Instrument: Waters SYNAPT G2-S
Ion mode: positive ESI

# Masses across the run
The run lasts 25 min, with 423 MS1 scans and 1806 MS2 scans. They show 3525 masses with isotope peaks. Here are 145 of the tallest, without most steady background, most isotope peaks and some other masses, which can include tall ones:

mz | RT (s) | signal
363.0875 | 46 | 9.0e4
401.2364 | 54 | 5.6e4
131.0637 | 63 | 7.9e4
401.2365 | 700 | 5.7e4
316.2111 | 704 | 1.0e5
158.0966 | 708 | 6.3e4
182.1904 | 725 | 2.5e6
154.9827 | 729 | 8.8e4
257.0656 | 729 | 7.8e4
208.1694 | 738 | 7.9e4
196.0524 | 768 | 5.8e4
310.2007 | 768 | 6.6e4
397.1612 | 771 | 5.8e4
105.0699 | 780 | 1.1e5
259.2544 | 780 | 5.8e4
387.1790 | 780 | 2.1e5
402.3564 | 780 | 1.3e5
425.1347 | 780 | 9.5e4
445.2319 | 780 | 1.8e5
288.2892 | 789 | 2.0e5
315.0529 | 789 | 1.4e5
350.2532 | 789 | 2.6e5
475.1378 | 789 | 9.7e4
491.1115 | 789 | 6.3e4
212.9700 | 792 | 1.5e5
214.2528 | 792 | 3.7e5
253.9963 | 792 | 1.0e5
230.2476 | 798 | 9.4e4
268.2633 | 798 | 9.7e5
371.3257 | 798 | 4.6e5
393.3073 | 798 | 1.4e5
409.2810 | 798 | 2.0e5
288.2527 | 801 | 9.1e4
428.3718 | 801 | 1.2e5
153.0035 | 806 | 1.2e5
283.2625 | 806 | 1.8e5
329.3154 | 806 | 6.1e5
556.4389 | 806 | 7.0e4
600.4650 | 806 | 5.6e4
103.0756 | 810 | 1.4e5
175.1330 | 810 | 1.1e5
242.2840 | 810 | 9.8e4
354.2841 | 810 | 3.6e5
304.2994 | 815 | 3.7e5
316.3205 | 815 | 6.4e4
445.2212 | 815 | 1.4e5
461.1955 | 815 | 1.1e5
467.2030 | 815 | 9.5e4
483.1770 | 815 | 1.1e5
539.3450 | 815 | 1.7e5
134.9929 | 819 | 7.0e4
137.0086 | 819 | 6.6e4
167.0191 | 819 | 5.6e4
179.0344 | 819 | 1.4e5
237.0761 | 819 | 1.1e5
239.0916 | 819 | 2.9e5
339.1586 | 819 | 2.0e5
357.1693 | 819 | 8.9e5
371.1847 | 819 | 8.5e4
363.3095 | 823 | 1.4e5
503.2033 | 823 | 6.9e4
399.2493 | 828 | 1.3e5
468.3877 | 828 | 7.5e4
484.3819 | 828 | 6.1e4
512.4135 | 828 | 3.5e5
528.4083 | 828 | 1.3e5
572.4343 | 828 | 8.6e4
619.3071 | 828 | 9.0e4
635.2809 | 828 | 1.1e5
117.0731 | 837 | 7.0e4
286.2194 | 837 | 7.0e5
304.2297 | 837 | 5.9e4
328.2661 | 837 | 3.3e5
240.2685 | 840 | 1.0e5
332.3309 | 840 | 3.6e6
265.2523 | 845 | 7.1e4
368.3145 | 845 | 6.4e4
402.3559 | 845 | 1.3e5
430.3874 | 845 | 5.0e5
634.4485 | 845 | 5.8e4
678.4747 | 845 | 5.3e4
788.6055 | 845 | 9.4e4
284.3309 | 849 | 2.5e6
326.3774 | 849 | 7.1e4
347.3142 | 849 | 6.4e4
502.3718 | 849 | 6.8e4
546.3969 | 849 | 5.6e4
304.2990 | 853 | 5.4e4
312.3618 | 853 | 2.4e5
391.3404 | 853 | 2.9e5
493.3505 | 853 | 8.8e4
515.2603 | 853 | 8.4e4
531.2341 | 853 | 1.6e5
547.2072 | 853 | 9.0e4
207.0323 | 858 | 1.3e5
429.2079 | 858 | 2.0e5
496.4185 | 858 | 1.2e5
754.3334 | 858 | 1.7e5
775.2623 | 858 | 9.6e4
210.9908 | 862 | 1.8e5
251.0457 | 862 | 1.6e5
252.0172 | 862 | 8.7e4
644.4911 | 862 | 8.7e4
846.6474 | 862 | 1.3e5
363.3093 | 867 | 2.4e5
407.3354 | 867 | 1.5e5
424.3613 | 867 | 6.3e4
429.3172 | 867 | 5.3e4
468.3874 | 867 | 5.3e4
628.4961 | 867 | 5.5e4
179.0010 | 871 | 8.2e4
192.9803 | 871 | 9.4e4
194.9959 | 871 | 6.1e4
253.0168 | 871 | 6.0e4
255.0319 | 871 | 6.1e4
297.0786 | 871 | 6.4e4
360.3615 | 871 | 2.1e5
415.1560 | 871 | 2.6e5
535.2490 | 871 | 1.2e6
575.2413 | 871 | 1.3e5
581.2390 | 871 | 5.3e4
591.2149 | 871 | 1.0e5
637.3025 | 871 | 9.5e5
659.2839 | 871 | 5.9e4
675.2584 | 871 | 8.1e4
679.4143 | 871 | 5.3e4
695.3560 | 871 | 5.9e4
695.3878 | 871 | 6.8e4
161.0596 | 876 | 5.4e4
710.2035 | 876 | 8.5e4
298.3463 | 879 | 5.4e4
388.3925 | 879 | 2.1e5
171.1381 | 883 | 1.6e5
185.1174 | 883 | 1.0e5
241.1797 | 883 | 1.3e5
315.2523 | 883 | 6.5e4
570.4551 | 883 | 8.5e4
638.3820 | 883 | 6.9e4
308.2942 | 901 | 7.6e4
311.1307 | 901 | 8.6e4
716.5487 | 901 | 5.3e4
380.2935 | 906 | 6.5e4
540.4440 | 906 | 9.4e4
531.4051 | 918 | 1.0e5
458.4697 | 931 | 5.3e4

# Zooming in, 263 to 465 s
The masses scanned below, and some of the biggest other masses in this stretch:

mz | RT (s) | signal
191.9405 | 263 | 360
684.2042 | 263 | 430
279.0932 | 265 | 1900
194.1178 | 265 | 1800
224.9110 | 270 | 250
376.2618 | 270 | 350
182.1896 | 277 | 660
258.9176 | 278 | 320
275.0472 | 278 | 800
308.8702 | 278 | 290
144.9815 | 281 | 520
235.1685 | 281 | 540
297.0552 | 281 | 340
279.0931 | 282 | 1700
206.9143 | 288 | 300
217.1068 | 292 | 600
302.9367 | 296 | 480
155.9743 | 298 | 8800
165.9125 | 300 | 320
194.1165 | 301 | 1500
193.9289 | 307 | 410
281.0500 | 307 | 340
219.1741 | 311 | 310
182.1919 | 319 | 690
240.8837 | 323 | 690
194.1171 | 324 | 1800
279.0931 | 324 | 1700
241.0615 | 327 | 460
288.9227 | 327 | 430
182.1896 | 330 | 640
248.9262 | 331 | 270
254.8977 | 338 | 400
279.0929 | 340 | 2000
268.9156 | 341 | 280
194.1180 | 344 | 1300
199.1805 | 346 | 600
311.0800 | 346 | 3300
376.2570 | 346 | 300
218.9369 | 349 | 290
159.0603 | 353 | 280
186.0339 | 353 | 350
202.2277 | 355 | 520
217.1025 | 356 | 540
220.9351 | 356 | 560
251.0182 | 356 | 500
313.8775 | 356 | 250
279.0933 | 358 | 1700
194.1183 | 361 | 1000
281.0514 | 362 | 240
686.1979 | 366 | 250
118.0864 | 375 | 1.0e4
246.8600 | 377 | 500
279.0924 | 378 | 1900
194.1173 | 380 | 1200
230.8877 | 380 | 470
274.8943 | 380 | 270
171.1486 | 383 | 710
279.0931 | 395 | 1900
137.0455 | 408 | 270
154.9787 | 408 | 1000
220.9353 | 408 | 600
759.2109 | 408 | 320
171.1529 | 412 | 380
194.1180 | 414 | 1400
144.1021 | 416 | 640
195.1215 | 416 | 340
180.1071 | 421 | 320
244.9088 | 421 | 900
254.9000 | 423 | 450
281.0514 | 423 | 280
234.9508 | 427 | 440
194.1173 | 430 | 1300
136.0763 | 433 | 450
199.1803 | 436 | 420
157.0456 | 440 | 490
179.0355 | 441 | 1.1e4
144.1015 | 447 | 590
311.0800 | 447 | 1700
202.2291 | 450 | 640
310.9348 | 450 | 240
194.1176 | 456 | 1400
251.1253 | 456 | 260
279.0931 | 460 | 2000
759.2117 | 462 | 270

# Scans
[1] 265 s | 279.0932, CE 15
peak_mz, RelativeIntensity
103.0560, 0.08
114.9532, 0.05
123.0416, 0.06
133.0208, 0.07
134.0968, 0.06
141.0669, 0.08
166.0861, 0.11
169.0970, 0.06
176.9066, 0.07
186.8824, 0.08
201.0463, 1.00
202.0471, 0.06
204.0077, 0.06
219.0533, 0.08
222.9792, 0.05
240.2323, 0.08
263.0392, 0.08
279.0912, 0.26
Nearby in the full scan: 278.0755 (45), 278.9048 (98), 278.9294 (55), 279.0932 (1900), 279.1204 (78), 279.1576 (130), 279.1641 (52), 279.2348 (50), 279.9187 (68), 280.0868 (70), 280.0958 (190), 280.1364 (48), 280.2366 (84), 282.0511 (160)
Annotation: [M+H]+ of C18H15OP; best candidate, uncertain: Triphenylphosphine oxide, O=P(c1ccccc1)(c1ccccc1)c1ccccc1. Class: Benzene and substituted derivatives.
Structure candidates for C18H15OP [M+H]+, most likely first: Triphenylphosphine oxide, O=P(c1ccccc1)(c1ccccc1)c1ccccc1 0.62; 2-diphenylphosphanylphenol, Oc1ccccc1P(c1ccccc1)c1ccccc1 0.05; none of these 0.33
Fragment ions: 201.0463: C12H10OP+ (loss of C6H6); 279.0912: precursor

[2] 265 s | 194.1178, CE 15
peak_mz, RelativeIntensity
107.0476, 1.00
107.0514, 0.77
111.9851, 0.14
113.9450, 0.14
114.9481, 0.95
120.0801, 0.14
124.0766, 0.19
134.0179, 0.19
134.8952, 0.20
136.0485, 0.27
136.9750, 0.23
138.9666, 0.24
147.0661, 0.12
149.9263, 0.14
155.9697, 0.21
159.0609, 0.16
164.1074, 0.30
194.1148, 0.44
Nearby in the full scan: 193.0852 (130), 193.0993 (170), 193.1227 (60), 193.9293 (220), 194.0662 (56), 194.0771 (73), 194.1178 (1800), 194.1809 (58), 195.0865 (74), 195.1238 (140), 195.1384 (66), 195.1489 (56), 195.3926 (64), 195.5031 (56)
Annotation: Ion formula probably C11H16NO2+. The call may need more than this one scan. Much of the strong signal is not assigned to this ion.

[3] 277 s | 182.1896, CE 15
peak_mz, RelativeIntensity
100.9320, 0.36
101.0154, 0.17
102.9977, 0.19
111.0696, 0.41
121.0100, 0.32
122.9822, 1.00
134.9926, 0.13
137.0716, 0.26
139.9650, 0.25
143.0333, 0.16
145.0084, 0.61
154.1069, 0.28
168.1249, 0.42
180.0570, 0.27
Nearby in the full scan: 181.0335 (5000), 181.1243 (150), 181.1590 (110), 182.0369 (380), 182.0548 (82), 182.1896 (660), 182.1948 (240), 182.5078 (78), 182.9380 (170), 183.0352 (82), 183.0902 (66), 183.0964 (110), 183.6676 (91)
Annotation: Ion formula probably C12H24N+. Much of the strong signal is not assigned to this ion. The spectrum may be mixed.

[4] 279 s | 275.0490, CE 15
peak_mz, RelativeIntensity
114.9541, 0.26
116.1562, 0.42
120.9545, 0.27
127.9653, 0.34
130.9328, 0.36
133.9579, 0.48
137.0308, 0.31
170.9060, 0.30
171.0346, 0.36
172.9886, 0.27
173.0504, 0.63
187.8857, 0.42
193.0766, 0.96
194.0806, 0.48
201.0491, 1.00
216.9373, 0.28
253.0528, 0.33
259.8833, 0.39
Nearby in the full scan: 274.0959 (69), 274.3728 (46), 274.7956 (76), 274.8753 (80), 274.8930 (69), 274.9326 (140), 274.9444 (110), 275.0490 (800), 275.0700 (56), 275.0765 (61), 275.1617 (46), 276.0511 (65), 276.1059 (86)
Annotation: Neutral losses: C2H2O3 to 201.0491. The spectrum may be mixed.

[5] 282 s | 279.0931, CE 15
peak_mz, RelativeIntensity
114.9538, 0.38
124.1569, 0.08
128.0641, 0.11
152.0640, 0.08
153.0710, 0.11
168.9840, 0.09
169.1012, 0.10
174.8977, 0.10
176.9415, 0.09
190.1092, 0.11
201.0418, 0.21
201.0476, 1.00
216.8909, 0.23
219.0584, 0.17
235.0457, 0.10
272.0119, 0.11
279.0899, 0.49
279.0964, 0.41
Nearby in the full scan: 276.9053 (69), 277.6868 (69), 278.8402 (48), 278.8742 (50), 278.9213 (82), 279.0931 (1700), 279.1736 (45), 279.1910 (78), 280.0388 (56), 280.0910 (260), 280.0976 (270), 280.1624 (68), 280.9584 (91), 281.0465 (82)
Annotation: The ion is C18H16OP+. A better scan would help confirm this.

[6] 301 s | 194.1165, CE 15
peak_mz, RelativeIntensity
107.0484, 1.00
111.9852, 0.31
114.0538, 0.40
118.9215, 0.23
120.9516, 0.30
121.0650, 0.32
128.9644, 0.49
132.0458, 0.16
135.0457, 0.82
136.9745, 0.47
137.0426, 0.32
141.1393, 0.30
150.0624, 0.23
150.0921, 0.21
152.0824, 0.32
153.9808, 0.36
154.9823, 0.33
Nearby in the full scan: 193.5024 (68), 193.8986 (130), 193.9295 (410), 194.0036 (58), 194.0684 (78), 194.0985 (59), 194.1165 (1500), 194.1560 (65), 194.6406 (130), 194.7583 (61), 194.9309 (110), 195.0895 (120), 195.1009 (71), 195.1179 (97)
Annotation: Likely formula C11H15NO2 ([M+H]+, ion C11H16NO2+). Much of the strong signal is not assigned to this ion. The spectrum may be mixed.

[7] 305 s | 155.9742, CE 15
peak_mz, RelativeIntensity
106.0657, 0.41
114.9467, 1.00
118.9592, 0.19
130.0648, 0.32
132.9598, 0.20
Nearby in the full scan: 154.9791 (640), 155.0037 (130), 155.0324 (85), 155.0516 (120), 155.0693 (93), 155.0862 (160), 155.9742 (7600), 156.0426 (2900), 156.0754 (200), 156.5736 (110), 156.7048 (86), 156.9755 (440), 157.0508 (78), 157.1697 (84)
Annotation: Not annotated.

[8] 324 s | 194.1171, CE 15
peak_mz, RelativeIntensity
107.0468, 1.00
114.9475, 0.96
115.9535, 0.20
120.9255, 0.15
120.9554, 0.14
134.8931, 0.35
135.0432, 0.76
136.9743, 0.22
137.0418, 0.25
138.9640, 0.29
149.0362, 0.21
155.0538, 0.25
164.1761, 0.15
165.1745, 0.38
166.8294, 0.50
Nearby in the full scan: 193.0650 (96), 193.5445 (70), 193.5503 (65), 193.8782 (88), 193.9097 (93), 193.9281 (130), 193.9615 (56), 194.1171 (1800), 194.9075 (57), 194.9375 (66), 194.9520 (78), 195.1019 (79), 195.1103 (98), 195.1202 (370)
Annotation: Ion formula probably C11H16NO2+. Much of the strong signal is not assigned to this ion.

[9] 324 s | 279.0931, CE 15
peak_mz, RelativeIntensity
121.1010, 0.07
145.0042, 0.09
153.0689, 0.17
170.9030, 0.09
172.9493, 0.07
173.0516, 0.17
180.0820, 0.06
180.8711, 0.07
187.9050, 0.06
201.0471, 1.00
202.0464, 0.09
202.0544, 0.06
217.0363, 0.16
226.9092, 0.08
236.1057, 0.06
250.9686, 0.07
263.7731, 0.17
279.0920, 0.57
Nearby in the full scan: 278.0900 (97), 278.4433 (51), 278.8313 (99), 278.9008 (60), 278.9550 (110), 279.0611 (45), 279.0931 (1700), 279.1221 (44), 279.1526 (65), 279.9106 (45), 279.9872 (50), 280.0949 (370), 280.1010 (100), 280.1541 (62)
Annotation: [M+H]+ of C18H15OP; best candidate, uncertain: Triphenylphosphine oxide, O=P(c1ccccc1)(c1ccccc1)c1ccccc1. Class: Benzene and substituted derivatives.
Structure candidates for C18H15OP [M+H]+, most likely first: Triphenylphosphine oxide, O=P(c1ccccc1)(c1ccccc1)c1ccccc1 0.62; none of these 0.38
Fragment ions: 201.0471: C12H10OP+ (loss of C6H6); 279.0920: precursor

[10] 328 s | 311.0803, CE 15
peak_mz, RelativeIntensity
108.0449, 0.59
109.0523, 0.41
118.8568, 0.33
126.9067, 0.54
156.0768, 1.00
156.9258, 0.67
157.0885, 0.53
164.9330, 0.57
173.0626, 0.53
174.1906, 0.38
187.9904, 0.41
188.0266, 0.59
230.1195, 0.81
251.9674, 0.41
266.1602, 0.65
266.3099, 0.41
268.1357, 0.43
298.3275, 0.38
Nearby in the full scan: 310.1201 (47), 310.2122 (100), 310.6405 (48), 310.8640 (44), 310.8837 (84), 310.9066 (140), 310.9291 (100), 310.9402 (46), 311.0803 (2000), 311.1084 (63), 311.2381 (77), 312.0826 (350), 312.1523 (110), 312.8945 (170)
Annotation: Ion formula probably C12H15N4O4S+. Much of the strong signal is not assigned to this ion.

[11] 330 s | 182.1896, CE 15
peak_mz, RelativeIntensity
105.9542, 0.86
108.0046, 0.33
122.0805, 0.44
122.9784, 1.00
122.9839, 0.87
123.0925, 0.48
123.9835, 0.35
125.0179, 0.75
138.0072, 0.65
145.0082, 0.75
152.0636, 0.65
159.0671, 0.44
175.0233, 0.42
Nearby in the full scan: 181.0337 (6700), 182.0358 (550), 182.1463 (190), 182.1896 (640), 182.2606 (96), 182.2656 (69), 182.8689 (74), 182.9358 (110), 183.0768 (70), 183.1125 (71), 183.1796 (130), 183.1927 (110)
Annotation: Ion formula probably C12H24N+. Much of the strong signal is not assigned to this ion. The spectrum may be mixed.

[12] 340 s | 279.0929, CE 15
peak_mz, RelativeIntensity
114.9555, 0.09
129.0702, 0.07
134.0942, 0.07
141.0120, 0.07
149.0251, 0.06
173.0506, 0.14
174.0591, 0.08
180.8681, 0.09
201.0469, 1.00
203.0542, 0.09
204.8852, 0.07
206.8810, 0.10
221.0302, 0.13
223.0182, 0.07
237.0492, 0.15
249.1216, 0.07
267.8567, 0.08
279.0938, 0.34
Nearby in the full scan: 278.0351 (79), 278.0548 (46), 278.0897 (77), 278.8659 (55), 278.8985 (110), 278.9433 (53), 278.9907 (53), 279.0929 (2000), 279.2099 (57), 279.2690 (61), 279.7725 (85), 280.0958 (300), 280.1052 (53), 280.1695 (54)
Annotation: [M+H]+ of C18H15OP; best candidate, uncertain: Triphenylphosphine oxide, O=P(c1ccccc1)(c1ccccc1)c1ccccc1. Class: Benzene and substituted derivatives.
Structure candidates for C18H15OP [M+H]+, most likely first: Triphenylphosphine oxide, O=P(c1ccccc1)(c1ccccc1)c1ccccc1 0.62; 2-diphenylphosphanylphenol, Oc1ccccc1P(c1ccccc1)c1ccccc1 0.04; none of these 0.34
Fragment ions: 201.0469: C12H10OP+ (loss of C6H6); 279.0938: precursor

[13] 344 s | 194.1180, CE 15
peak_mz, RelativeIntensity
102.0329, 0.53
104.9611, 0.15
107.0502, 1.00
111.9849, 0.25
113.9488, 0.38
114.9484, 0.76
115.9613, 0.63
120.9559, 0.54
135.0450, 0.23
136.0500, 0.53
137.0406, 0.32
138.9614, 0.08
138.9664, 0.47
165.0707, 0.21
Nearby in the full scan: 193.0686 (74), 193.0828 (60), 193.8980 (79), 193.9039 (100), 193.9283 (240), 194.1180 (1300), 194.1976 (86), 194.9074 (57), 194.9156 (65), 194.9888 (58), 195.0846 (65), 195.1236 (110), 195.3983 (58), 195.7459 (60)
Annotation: Neutral losses: C3H9N to 135.0450.

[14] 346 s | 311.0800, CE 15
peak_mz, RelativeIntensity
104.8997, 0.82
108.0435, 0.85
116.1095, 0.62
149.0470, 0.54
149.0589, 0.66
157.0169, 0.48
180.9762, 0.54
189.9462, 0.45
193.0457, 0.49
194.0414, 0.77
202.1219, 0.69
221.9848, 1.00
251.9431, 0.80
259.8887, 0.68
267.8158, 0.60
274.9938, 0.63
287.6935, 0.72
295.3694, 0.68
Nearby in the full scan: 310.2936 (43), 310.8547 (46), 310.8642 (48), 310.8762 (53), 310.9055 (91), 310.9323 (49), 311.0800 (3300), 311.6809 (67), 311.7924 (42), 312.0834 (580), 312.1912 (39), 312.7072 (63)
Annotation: Ion formula probably C12H15N4O4S+. Much of the strong signal is not assigned to this ion.

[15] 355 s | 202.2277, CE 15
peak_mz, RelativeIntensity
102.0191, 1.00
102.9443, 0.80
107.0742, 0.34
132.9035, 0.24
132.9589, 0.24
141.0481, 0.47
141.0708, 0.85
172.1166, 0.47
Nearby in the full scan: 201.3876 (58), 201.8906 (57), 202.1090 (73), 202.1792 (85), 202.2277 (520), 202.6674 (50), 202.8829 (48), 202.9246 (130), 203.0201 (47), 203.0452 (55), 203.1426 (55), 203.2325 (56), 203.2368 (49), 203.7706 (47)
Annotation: Unassigned. The spectrum may be mixed.

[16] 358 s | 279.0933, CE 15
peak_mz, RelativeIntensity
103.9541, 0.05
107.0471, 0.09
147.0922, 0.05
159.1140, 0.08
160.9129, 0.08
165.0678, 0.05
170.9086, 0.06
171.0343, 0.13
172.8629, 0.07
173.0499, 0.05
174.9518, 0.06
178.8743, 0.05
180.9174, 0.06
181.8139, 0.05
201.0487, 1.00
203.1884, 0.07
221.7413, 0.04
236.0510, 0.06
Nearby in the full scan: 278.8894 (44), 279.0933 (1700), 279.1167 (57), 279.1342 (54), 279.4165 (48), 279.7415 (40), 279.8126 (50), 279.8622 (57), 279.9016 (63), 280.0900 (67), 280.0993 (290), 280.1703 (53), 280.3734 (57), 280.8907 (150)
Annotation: The ion is C18H16OP+. A better scan would help confirm this. Much of the strong signal is not assigned to this ion.

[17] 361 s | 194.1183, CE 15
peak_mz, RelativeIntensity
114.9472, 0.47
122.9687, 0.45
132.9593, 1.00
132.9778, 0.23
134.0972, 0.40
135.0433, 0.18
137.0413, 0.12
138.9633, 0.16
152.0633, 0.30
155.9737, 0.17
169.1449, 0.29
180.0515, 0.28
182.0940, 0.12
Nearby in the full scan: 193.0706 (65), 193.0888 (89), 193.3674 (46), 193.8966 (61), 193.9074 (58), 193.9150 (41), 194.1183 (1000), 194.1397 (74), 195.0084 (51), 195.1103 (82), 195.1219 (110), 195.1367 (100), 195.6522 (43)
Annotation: Neutral losses: C2H4O2 to 134.0972.

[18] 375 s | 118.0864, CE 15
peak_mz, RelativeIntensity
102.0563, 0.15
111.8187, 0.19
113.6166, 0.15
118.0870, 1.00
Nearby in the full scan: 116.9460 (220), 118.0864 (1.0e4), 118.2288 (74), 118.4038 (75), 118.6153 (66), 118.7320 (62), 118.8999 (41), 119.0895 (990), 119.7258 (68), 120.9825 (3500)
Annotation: Ion formula probably C5H12NO2+. May be an in-source fragment.

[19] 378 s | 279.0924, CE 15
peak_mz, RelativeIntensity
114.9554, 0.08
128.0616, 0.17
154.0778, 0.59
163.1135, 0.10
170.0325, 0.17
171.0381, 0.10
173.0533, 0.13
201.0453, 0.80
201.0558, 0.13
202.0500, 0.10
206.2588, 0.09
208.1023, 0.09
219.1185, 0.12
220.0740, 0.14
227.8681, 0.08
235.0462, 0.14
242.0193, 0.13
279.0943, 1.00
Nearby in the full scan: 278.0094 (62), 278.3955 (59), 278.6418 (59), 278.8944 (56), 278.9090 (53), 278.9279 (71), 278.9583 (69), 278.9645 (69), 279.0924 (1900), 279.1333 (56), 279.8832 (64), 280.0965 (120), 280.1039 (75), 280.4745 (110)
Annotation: [M+H]+ of C18H15OP; best candidate, uncertain: Triphenylphosphine oxide, O=P(c1ccccc1)(c1ccccc1)c1ccccc1.

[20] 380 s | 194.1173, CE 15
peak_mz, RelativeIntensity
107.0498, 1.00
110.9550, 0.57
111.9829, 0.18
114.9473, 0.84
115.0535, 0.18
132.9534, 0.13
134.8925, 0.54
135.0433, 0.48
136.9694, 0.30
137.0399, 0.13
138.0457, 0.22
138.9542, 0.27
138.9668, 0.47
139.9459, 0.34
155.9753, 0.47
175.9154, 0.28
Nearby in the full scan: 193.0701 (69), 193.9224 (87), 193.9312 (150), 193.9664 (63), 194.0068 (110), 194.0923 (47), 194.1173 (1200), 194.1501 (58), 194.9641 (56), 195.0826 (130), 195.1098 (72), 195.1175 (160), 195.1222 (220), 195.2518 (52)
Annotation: The ion is C11H16NO2+. Much of the strong signal is not assigned to this ion.

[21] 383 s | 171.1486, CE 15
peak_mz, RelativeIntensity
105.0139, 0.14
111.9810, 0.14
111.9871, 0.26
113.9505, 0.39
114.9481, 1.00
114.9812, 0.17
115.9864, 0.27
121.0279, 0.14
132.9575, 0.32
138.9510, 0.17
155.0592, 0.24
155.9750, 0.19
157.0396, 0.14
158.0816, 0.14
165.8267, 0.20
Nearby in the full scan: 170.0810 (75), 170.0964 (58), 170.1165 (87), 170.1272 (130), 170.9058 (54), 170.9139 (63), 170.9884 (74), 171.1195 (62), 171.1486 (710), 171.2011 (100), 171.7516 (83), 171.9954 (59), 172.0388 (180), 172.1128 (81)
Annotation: Ion formula probably C9H19N2O+. A better scan would help confirm this. Much of the strong signal is not assigned to this ion. The spectrum may be mixed.

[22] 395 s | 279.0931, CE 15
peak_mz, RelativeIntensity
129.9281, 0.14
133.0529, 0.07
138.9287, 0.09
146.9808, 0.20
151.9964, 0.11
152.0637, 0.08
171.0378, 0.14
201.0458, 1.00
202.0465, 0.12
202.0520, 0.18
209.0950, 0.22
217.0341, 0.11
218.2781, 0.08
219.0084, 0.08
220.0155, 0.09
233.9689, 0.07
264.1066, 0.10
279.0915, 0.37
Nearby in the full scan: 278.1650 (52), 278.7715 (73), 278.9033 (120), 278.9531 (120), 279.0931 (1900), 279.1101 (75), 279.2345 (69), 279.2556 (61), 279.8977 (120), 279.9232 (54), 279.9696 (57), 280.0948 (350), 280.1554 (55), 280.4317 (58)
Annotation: [M+H]+ of C18H15OP; best candidate, uncertain: Triphenylphosphine oxide, O=P(c1ccccc1)(c1ccccc1)c1ccccc1.

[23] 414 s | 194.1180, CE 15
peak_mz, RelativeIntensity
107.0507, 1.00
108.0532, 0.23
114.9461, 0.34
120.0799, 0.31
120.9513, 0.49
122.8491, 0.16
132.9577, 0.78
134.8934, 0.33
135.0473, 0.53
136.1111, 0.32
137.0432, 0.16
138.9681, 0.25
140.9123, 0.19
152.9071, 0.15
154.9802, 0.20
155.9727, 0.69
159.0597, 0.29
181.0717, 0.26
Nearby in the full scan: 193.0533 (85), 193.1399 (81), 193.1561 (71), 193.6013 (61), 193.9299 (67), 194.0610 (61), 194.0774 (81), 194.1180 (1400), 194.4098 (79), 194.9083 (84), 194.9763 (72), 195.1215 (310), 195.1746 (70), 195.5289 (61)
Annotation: Ion formula probably C11H16NO2+. The call may need more than this one scan. Much of the strong signal is not assigned to this ion.

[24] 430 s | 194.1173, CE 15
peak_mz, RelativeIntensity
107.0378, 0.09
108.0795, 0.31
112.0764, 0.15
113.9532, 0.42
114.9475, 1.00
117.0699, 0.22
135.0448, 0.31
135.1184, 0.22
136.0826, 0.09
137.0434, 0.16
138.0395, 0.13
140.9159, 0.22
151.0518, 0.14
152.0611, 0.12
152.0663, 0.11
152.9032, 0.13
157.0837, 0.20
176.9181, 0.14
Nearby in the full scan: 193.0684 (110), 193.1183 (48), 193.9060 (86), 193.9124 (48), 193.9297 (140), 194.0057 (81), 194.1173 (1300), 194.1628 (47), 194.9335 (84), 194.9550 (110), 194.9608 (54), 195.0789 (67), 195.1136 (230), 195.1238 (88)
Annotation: Ion formula probably C11H16NO2+. Much of the strong signal is not assigned to this ion.

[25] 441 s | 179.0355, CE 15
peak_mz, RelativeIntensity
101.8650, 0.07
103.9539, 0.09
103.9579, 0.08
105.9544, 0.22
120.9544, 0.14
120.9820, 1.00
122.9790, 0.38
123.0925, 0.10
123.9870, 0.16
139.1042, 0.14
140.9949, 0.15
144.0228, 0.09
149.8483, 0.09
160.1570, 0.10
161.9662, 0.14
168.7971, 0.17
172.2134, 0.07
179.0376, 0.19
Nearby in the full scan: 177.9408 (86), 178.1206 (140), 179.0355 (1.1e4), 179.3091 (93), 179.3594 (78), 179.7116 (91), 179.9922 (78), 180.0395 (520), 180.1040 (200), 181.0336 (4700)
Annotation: Unassigned.

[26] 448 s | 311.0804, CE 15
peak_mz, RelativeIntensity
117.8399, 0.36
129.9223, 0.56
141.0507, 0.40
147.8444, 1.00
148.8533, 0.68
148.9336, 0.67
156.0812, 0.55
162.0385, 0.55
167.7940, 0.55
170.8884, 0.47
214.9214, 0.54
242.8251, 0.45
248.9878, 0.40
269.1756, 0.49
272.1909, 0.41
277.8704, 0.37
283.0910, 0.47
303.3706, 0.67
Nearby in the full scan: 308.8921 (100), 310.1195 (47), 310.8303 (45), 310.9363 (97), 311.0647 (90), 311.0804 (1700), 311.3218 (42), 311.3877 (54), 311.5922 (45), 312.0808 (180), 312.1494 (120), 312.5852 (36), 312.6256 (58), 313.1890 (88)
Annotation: Unknown.

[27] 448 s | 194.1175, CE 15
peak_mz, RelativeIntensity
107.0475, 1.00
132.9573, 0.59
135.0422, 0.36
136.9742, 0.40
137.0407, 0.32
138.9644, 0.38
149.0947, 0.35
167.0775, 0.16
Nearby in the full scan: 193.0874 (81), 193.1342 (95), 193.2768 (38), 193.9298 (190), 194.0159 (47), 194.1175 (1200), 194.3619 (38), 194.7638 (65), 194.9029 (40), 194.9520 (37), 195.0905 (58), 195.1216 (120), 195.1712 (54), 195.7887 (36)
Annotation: Ion formula probably C11H16NO2+. Much of the strong signal is not assigned to this ion.

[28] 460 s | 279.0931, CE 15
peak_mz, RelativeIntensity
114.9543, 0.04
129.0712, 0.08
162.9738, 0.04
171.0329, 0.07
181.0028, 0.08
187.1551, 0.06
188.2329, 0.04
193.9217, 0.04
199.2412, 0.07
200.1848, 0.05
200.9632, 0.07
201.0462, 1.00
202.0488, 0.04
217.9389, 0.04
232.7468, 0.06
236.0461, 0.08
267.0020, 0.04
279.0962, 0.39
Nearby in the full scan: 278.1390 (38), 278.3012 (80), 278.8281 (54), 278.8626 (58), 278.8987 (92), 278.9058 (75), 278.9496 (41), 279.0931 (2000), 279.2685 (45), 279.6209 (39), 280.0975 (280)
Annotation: [M+H]+ of C18H15OP; best candidate, uncertain: Triphenylphosphine oxide, O=P(c1ccccc1)(c1ccccc1)c1ccccc1. Class: Benzene and substituted derivatives.
Structure candidates for C18H15OP [M+H]+, most likely first: Triphenylphosphine oxide, O=P(c1ccccc1)(c1ccccc1)c1ccccc1 0.62; 4-diphenylphosphanylphenol, Oc1ccc(P(c2ccccc2)c2ccccc2)cc1 0.04; 5-phenyl-8,9-dihydrobenzo[b]phosphindole 5-oxide, O=P1(c2ccccc2)C2=C(CCC=C2)c2ccccc21 0.04; none of these 0.30
Fragment ions: 201.0462: C12H10OP+ (loss of C6H6); 279.0962: precursor

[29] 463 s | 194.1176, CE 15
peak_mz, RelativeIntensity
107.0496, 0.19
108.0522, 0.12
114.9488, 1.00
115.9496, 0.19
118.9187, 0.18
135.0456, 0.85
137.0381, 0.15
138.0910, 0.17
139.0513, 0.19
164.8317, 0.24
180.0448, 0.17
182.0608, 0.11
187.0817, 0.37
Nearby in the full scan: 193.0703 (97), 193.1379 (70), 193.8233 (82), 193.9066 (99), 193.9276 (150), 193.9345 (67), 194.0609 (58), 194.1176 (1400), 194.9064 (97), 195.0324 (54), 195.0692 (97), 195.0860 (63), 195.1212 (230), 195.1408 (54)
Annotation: Ion formula probably C11H16NO2+. A better scan would help confirm this. Much of the strong signal is not assigned to this ion.

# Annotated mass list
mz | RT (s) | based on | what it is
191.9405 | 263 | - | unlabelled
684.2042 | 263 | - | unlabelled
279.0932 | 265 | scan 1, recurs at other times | tentatively Triphenylphosphine oxide, C18H15OP [M+H]+, usually a lab contaminant (perhaps background, or a peak's tail)
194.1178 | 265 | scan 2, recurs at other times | tentatively C11H16NO2+ (the spectrum may be mixed) (perhaps background, or a peak's tail)
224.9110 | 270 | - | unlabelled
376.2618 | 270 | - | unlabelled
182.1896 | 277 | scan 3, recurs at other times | tentatively C12H24N+ (the spectrum may be mixed) (perhaps background, or a peak's tail)
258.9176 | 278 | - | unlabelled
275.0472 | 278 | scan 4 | unlabelled
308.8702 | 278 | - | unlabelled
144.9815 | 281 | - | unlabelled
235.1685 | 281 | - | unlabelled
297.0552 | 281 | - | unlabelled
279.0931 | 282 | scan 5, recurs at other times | probably C18H16OP+ (perhaps background, or a peak's tail)
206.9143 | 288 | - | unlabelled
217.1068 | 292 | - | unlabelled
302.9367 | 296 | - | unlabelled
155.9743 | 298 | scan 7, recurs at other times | unlabelled (perhaps background, or a peak's tail)
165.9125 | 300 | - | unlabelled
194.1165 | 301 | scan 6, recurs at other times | probably C11H15NO2 [M+H]+ (the spectrum may be mixed) (perhaps background, or a peak's tail)
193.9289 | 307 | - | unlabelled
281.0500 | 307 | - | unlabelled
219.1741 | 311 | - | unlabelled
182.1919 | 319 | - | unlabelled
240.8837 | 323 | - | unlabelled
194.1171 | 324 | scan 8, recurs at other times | tentatively C11H16NO2+ (the spectrum may be mixed) (perhaps background, or a peak's tail)
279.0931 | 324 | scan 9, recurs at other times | tentatively Triphenylphosphine oxide, C18H15OP [M+H]+, usually a lab contaminant (perhaps background, or a peak's tail)
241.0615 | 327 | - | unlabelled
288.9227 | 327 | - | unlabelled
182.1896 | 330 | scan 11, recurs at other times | tentatively C12H24N+ (the spectrum may be mixed) (perhaps background, or a peak's tail)
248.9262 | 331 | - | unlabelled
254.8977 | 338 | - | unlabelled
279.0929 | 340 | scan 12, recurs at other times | tentatively Triphenylphosphine oxide, C18H15OP [M+H]+, usually a lab contaminant (perhaps background, or a peak's tail)
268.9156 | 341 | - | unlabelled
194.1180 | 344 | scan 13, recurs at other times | unlabelled (perhaps background, or a peak's tail)
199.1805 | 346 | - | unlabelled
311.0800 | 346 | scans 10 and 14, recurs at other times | tentatively C12H15N4O4S+ (the spectrum may be mixed) (perhaps background, or a peak's tail)
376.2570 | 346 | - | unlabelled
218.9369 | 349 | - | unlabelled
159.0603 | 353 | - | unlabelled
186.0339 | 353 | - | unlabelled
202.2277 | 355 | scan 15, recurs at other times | unlabelled (perhaps background, or a peak's tail)
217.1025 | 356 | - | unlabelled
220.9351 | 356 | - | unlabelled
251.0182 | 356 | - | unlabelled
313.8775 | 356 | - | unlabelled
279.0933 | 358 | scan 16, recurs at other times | probably C18H16OP+ (the spectrum may be mixed) (perhaps background, or a peak's tail)
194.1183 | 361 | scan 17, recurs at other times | unlabelled (perhaps background, or a peak's tail)
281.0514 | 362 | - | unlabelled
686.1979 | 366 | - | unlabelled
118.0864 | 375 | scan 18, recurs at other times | tentatively C5H12NO2+ (perhaps background, or a peak's tail)
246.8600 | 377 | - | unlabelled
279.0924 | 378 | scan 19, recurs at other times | tentatively Triphenylphosphine oxide, C18H15OP [M+H]+, usually a lab contaminant (perhaps background, or a peak's tail)
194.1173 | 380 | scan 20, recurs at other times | probably C11H16NO2+ (the spectrum may be mixed) (perhaps background, or a peak's tail)
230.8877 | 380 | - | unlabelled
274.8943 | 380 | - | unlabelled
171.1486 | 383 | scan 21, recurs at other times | tentatively C9H19N2O+ (the spectrum may be mixed) (perhaps background, or a peak's tail)
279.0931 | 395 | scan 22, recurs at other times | tentatively Triphenylphosphine oxide, C18H15OP [M+H]+, usually a lab contaminant (perhaps background, or a peak's tail)
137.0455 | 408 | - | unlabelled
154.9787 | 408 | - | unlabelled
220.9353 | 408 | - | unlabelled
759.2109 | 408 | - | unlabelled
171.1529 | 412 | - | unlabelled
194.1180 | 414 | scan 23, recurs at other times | tentatively C11H16NO2+ (the spectrum may be mixed) (perhaps background, or a peak's tail)
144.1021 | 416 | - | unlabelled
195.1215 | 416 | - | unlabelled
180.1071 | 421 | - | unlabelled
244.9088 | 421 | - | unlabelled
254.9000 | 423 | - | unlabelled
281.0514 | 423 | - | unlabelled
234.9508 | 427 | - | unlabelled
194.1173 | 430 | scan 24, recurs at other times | tentatively C11H16NO2+ (the spectrum may be mixed) (perhaps background, or a peak's tail)
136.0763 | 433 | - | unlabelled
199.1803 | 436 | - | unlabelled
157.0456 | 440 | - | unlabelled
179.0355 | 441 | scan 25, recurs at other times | unlabelled (perhaps background, or a peak's tail)
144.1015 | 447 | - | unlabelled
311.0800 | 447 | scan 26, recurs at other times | unlabelled (perhaps background, or a peak's tail)
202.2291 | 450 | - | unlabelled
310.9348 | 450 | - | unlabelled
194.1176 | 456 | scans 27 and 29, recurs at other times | tentatively C11H16NO2+ (the spectrum may be mixed) (perhaps background, or a peak's tail)
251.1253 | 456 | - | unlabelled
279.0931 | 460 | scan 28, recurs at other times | tentatively Triphenylphosphine oxide, C18H15OP [M+H]+, usually a lab contaminant (perhaps background, or a peak's tail)
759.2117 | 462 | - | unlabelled